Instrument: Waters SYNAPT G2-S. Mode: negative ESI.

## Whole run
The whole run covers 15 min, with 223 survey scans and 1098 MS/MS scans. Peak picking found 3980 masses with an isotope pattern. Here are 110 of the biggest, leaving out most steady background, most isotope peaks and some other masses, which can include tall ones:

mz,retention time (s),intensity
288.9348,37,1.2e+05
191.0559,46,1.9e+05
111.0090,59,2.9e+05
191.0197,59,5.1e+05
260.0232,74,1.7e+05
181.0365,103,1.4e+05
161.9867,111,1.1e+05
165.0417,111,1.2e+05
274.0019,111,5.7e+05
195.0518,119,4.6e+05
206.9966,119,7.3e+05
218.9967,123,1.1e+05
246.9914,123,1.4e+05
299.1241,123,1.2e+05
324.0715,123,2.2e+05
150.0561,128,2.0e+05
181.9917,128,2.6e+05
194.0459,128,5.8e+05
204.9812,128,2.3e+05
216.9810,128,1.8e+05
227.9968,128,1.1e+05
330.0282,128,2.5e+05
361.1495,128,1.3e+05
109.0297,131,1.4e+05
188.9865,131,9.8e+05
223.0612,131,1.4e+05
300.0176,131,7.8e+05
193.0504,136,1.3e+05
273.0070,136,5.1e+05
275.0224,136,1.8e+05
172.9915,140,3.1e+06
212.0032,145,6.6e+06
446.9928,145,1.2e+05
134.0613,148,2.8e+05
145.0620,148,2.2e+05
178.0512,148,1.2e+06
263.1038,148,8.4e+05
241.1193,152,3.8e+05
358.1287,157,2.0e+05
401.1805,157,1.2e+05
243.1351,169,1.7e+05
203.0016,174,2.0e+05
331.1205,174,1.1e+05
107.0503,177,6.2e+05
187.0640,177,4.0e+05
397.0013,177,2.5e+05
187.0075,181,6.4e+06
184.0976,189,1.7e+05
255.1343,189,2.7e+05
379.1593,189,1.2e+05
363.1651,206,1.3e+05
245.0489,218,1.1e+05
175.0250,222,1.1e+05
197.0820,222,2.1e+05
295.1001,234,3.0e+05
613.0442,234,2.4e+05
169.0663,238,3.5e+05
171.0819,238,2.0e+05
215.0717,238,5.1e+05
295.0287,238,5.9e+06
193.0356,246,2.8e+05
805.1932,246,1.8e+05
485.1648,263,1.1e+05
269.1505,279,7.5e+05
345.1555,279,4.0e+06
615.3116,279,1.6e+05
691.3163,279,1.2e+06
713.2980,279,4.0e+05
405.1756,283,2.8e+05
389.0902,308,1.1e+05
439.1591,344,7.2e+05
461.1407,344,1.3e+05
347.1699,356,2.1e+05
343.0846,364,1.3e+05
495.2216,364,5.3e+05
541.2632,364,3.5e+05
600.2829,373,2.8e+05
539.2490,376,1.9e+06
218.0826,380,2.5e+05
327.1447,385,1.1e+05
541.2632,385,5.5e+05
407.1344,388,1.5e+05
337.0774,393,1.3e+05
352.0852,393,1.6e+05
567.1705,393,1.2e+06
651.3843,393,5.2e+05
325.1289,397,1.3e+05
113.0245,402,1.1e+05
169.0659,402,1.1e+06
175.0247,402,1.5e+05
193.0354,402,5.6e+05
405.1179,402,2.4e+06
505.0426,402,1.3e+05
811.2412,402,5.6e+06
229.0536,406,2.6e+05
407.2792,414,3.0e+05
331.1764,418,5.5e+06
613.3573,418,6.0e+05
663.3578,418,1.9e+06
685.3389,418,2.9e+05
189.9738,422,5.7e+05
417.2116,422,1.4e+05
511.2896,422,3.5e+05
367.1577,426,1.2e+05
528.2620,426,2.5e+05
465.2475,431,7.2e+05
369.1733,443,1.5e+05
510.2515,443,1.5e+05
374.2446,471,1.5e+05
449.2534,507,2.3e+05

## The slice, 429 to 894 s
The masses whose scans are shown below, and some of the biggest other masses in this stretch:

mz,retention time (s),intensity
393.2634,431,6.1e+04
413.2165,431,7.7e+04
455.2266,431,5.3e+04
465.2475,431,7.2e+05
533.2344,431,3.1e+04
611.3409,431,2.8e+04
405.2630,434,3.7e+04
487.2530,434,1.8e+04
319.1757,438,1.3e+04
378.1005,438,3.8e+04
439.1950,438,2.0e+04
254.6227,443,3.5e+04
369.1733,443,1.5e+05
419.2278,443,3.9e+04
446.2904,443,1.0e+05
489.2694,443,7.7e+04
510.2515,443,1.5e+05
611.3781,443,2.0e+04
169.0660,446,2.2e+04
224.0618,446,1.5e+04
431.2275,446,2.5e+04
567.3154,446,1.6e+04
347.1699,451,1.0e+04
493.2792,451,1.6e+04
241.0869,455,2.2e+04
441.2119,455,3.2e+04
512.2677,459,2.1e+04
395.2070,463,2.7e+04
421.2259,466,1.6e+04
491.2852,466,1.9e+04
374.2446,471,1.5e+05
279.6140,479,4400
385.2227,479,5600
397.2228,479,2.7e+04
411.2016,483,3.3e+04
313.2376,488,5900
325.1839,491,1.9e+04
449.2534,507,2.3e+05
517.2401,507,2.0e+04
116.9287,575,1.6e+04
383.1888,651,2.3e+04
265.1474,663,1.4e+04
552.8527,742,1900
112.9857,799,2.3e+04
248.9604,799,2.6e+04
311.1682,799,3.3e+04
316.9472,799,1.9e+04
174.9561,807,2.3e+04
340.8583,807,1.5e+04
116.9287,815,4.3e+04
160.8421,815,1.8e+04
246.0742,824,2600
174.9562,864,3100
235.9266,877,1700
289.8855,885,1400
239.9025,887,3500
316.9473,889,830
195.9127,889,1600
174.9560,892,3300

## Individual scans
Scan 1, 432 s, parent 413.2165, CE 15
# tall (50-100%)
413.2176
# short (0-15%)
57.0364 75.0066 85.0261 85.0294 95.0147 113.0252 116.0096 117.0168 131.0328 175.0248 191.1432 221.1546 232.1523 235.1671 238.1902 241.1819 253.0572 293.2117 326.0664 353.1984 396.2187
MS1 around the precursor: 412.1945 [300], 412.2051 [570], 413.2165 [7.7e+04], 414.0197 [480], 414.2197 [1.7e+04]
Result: Best ion formula, uncertain: C21H33O8-.
Annotated peaks: 85.0294: C4H5O2-; 95.0147: C5H3O2-; 113.0252: C5H5O3-; 175.0248: C6H7O6-; 191.1432: C13H19O-; 221.1546: C14H21O2- loss of C7H12O6; 241.1819: C14H25O3- loss of C7H8O5; 293.2117: C18H29O3- loss of C3H4O5; 353.1984: C19H29O6- loss of C2H4O2; 413.2176: precursor

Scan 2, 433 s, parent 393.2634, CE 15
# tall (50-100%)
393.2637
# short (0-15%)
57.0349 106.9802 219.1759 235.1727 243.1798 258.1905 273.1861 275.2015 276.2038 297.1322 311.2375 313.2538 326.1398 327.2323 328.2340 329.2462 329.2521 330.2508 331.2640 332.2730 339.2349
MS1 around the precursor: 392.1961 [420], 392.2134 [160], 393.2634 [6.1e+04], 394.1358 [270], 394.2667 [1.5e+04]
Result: Tentatively Norcholic acid, CC(CC(=O)O)C1CCC2C3C(O)CC4CC(O)CCC4(C)C3CC(O)C12C or a related isomer (C23H38O5, [M-H]-).
Ranked candidates for C23H38O5 [M-H]-: Norcholic acid, CC(CC(=O)O)C1CCC2C3C(O)CC4CC(O)CCC4(C)C3CC(O)C12C: 0.31; CC12CCC(O)CC1CC(O)C1C2CC(O)C2(C)C(CCCC(=O)O)CCC12: 0.06; CC(CCC(=O)O)C1CCC2C3C(O)CC4CC(O)CCC4C3CC(O)C12C: 0.06; CC(CCC(=O)O)C1C(O)CC2C1CCC1C2C(O)CC2CC(O)CCC21C: 0.05; CC(CCC(=O)O)C1CCC2C1C(O)CC1C2C(O)CC2CC(O)CCC21C: 0.05; none of these: 0.47
Annotated peaks: 57.0349: C3H5O-; 219.1759: C15H23O- loss of C8H14O4; 273.1861: C18H25O2- loss of C5H12O3; 275.2015: C18H27O2- loss of C5H10O3; 311.2375: C22H31O-; 313.2538: C22H33O- loss of CH4O4; 327.2323: C22H31O2-; 329.2462: C22H33O2- loss of CH2O2 + H2O; 331.2640: C22H35O2- loss of CH2O3; 339.2349: C23H31O2- loss of 3 H2O; 393.2637: precursor

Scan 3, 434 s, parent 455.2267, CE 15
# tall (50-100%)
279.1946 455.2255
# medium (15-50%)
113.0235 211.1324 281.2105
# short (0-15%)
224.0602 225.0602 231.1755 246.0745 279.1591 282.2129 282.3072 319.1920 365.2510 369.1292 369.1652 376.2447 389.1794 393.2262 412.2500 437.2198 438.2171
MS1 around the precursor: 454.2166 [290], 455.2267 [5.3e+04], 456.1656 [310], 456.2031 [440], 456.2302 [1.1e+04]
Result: Mass differences fit C6H8O6 to 279.1946. Formula: undetermined. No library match.

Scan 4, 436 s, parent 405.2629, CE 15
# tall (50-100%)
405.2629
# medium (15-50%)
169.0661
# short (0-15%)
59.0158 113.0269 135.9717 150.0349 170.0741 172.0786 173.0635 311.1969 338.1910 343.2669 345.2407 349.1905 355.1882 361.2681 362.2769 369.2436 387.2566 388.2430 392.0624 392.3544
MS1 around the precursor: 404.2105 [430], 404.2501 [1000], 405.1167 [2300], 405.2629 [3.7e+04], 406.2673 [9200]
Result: Tentatively 3-alpha-7-beta-12-keto, CC(CCC(=O)O)C1CCC2C3C(O)CC4CC(O)CCC4(C)C3CC(=O)C12C (C24H38O5, [M-H]-). A better scan would help confirm this.
Ranked candidates for C24H38O5 [M-H]-: 3-alpha-7-beta-12-keto, CC(CCC(=O)O)C1CCC2C3C(O)CC4CC(O)CCC4(C)C3CC(=O)C12C: 0.54; none of these: 0.46
Annotated peaks: 169.0661: C12H9O-; 343.2669: C23H35O2- loss of CH2O3; 369.2436: C24H33O3- loss of 2 H2O; 387.2566: C24H35O4- loss of H2O; 405.2629: precursor

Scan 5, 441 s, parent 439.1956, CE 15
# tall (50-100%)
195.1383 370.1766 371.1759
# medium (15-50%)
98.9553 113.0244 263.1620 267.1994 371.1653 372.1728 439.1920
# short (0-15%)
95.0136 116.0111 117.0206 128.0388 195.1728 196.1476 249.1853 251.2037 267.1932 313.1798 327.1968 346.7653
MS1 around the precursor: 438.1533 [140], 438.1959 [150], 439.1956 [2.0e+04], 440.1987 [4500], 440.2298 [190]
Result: Mass differences fit C6H8O6 to 263.1620. Formula: undetermined. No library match.

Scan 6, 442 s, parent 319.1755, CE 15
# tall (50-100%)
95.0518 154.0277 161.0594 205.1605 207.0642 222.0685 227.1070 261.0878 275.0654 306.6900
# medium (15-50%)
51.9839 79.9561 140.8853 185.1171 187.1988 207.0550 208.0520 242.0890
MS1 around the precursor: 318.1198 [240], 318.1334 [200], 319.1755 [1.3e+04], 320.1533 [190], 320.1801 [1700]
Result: Best ion formula, uncertain: C15H27O7-. Another ion of the same compound would help confirm this. Some main peaks are unassigned, so the spectrum may be mixed.

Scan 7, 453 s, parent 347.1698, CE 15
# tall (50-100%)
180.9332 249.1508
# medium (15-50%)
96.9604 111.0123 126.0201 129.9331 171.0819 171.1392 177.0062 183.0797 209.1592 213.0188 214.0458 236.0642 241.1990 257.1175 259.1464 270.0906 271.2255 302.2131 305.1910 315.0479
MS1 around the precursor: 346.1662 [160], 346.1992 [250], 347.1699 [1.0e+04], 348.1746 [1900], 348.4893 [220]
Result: Mass differences fit C6H8O6 to 171.1392. Formula: undetermined. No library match.

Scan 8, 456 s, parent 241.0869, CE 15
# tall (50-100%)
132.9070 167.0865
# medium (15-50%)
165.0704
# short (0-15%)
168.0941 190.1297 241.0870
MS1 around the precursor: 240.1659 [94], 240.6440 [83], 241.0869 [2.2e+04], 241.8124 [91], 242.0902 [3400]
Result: Ion C15H13O3-, likely [M-H]- of C15H14O3; structure open.
Annotated peaks: 165.0704: C13H9- loss of C2H4O3; 167.0865: C13H11- loss of C2H2O3; 241.0870: precursor

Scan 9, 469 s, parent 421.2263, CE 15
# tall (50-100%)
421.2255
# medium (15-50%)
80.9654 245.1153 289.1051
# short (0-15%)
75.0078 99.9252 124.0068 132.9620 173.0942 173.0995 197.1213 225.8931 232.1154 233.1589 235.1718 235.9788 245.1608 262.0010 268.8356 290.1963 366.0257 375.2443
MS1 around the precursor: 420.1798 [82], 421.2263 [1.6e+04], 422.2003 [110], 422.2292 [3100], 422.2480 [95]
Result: Best ion formula, uncertain: C20H37O7S-. A better scan would help confirm this.

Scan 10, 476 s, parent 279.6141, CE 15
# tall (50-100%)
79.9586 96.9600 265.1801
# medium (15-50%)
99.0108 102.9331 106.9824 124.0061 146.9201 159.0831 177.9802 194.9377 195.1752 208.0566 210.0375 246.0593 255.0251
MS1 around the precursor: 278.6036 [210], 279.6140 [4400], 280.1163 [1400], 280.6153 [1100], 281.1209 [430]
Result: Likely multiply charged ion. Another ion of the same compound would help confirm this.

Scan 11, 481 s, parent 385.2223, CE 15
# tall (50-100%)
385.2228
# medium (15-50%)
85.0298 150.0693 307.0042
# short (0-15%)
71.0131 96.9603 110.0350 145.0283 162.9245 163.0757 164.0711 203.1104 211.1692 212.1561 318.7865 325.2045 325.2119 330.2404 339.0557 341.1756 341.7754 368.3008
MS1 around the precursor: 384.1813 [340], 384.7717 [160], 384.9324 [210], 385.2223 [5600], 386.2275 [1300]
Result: Best ion formula, uncertain: C20H33O7-.

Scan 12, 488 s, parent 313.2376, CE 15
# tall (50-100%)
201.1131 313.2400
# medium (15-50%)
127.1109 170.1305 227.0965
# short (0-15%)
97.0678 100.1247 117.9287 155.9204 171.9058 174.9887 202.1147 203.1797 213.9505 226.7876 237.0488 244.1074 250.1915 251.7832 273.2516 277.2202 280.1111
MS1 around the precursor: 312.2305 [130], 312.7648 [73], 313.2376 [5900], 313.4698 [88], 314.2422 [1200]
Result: Ion C18H33O4-, likely [M-H]- of C18H34O4; structure open.

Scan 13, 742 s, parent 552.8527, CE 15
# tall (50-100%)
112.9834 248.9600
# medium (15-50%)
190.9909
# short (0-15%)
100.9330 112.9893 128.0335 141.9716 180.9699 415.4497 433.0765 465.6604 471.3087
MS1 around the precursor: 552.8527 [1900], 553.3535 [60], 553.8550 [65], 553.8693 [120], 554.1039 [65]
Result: Likely inorganic or metal-containing ion.

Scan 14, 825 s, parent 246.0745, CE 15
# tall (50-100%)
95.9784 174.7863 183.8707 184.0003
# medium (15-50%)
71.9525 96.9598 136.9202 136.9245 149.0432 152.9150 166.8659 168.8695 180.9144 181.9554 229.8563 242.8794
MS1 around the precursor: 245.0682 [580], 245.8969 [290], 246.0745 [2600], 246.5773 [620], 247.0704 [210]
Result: Likely multiply charged ion. Another ion of the same compound would help confirm this.

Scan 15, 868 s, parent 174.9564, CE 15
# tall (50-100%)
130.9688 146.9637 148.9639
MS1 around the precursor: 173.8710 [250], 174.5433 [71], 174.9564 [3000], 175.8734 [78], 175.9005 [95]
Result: Likely inorganic or metal-containing ion. A better scan would help confirm this.

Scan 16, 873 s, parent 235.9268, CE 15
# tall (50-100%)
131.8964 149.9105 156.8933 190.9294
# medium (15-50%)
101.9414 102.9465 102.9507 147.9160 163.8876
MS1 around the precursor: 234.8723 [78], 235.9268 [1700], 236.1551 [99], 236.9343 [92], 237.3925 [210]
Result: Likely inorganic or metal-containing ion. A better scan would help confirm this.

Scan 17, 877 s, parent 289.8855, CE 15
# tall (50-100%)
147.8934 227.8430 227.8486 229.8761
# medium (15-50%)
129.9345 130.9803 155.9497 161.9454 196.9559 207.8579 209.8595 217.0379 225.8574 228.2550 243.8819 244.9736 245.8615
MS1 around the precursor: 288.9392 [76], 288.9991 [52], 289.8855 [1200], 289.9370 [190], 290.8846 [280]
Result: Likely inorganic or metal-containing ion. A better scan would help confirm this.

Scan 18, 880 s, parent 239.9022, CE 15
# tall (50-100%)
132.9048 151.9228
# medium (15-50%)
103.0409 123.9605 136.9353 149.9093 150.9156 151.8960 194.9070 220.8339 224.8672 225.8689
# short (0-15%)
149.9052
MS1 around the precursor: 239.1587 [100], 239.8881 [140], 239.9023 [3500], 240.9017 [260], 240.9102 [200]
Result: Likely inorganic or metal-containing ion. A better scan would help confirm this.

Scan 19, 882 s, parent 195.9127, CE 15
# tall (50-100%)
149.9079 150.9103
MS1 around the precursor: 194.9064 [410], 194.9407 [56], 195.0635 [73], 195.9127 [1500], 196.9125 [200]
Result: Likely inorganic or metal-containing ion. A better scan would help confirm this.

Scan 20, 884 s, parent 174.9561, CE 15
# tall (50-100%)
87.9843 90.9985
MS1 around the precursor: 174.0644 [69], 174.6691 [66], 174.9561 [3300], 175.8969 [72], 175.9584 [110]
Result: Likely inorganic or metal-containing ion. A better scan would help confirm this.

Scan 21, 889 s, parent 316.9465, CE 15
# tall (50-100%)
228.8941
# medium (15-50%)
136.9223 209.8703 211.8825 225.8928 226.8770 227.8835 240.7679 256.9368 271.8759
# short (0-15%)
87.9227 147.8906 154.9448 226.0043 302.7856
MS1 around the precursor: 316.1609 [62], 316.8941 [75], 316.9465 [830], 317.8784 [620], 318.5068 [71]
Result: Likely inorganic or metal-containing ion. A better scan would help confirm this.

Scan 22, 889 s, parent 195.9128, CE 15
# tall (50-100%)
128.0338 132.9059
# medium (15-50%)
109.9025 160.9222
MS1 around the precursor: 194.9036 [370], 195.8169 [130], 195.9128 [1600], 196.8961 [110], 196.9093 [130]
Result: Best ion formula, uncertain: C5HCl3NO-. A better scan would help confirm this. Some main peaks are unassigned, so the spectrum may be mixed.

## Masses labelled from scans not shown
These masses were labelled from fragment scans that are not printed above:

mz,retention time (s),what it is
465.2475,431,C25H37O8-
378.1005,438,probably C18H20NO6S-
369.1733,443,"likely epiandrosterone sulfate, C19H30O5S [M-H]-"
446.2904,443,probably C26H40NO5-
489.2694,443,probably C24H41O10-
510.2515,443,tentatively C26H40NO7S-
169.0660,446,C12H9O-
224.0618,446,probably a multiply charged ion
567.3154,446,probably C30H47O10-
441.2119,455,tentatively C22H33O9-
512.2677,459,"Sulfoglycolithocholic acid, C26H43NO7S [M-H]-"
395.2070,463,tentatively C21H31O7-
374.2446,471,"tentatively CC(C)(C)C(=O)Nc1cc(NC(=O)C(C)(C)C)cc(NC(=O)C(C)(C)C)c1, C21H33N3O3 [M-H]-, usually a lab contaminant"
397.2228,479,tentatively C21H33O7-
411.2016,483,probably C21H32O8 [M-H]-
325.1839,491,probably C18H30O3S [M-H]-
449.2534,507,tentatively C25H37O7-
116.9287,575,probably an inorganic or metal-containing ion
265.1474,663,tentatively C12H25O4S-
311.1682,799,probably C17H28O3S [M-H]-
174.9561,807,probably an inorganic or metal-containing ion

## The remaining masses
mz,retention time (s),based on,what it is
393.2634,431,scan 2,"tentatively Norcholic acid or an isomer, C23H38O5 [M-H]-"
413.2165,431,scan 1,tentatively C21H33O8-
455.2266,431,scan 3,unknown
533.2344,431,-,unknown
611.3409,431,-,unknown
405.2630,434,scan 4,"tentatively 3-alpha-7-beta-12-keto, C24H38O5 [M-H]-"
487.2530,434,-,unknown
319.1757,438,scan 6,tentatively C15H27O7- (the spectrum may be mixed)
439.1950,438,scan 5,unknown
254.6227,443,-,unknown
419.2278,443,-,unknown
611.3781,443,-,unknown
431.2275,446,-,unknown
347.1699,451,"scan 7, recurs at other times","unknown (perhaps background, or a peak's tail)"
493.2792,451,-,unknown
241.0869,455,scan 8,probably C15H14O3 [M-H]-
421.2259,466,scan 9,tentatively C20H37O7S-
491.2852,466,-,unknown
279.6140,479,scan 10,probably a multiply charged ion
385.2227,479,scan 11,tentatively C20H33O7-
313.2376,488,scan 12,probably C18H34O4 [M-H]-
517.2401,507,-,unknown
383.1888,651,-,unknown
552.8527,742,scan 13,probably an inorganic or metal-containing ion
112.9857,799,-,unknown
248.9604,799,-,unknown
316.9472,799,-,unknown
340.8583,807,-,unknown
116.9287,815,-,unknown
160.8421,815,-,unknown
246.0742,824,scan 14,probably a multiply charged ion
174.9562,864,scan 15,probably an inorganic or metal-containing ion
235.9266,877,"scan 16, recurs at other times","probably an inorganic or metal-containing ion (perhaps background, or a peak's tail)"
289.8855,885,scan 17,probably an inorganic or metal-containing ion
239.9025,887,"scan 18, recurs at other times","probably an inorganic or metal-containing ion (perhaps background, or a peak's tail)"
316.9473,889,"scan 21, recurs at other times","probably an inorganic or metal-containing ion (perhaps background, or a peak's tail)"
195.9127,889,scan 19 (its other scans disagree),probably an inorganic or metal-containing ion
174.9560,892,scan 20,probably an inorganic or metal-containing ion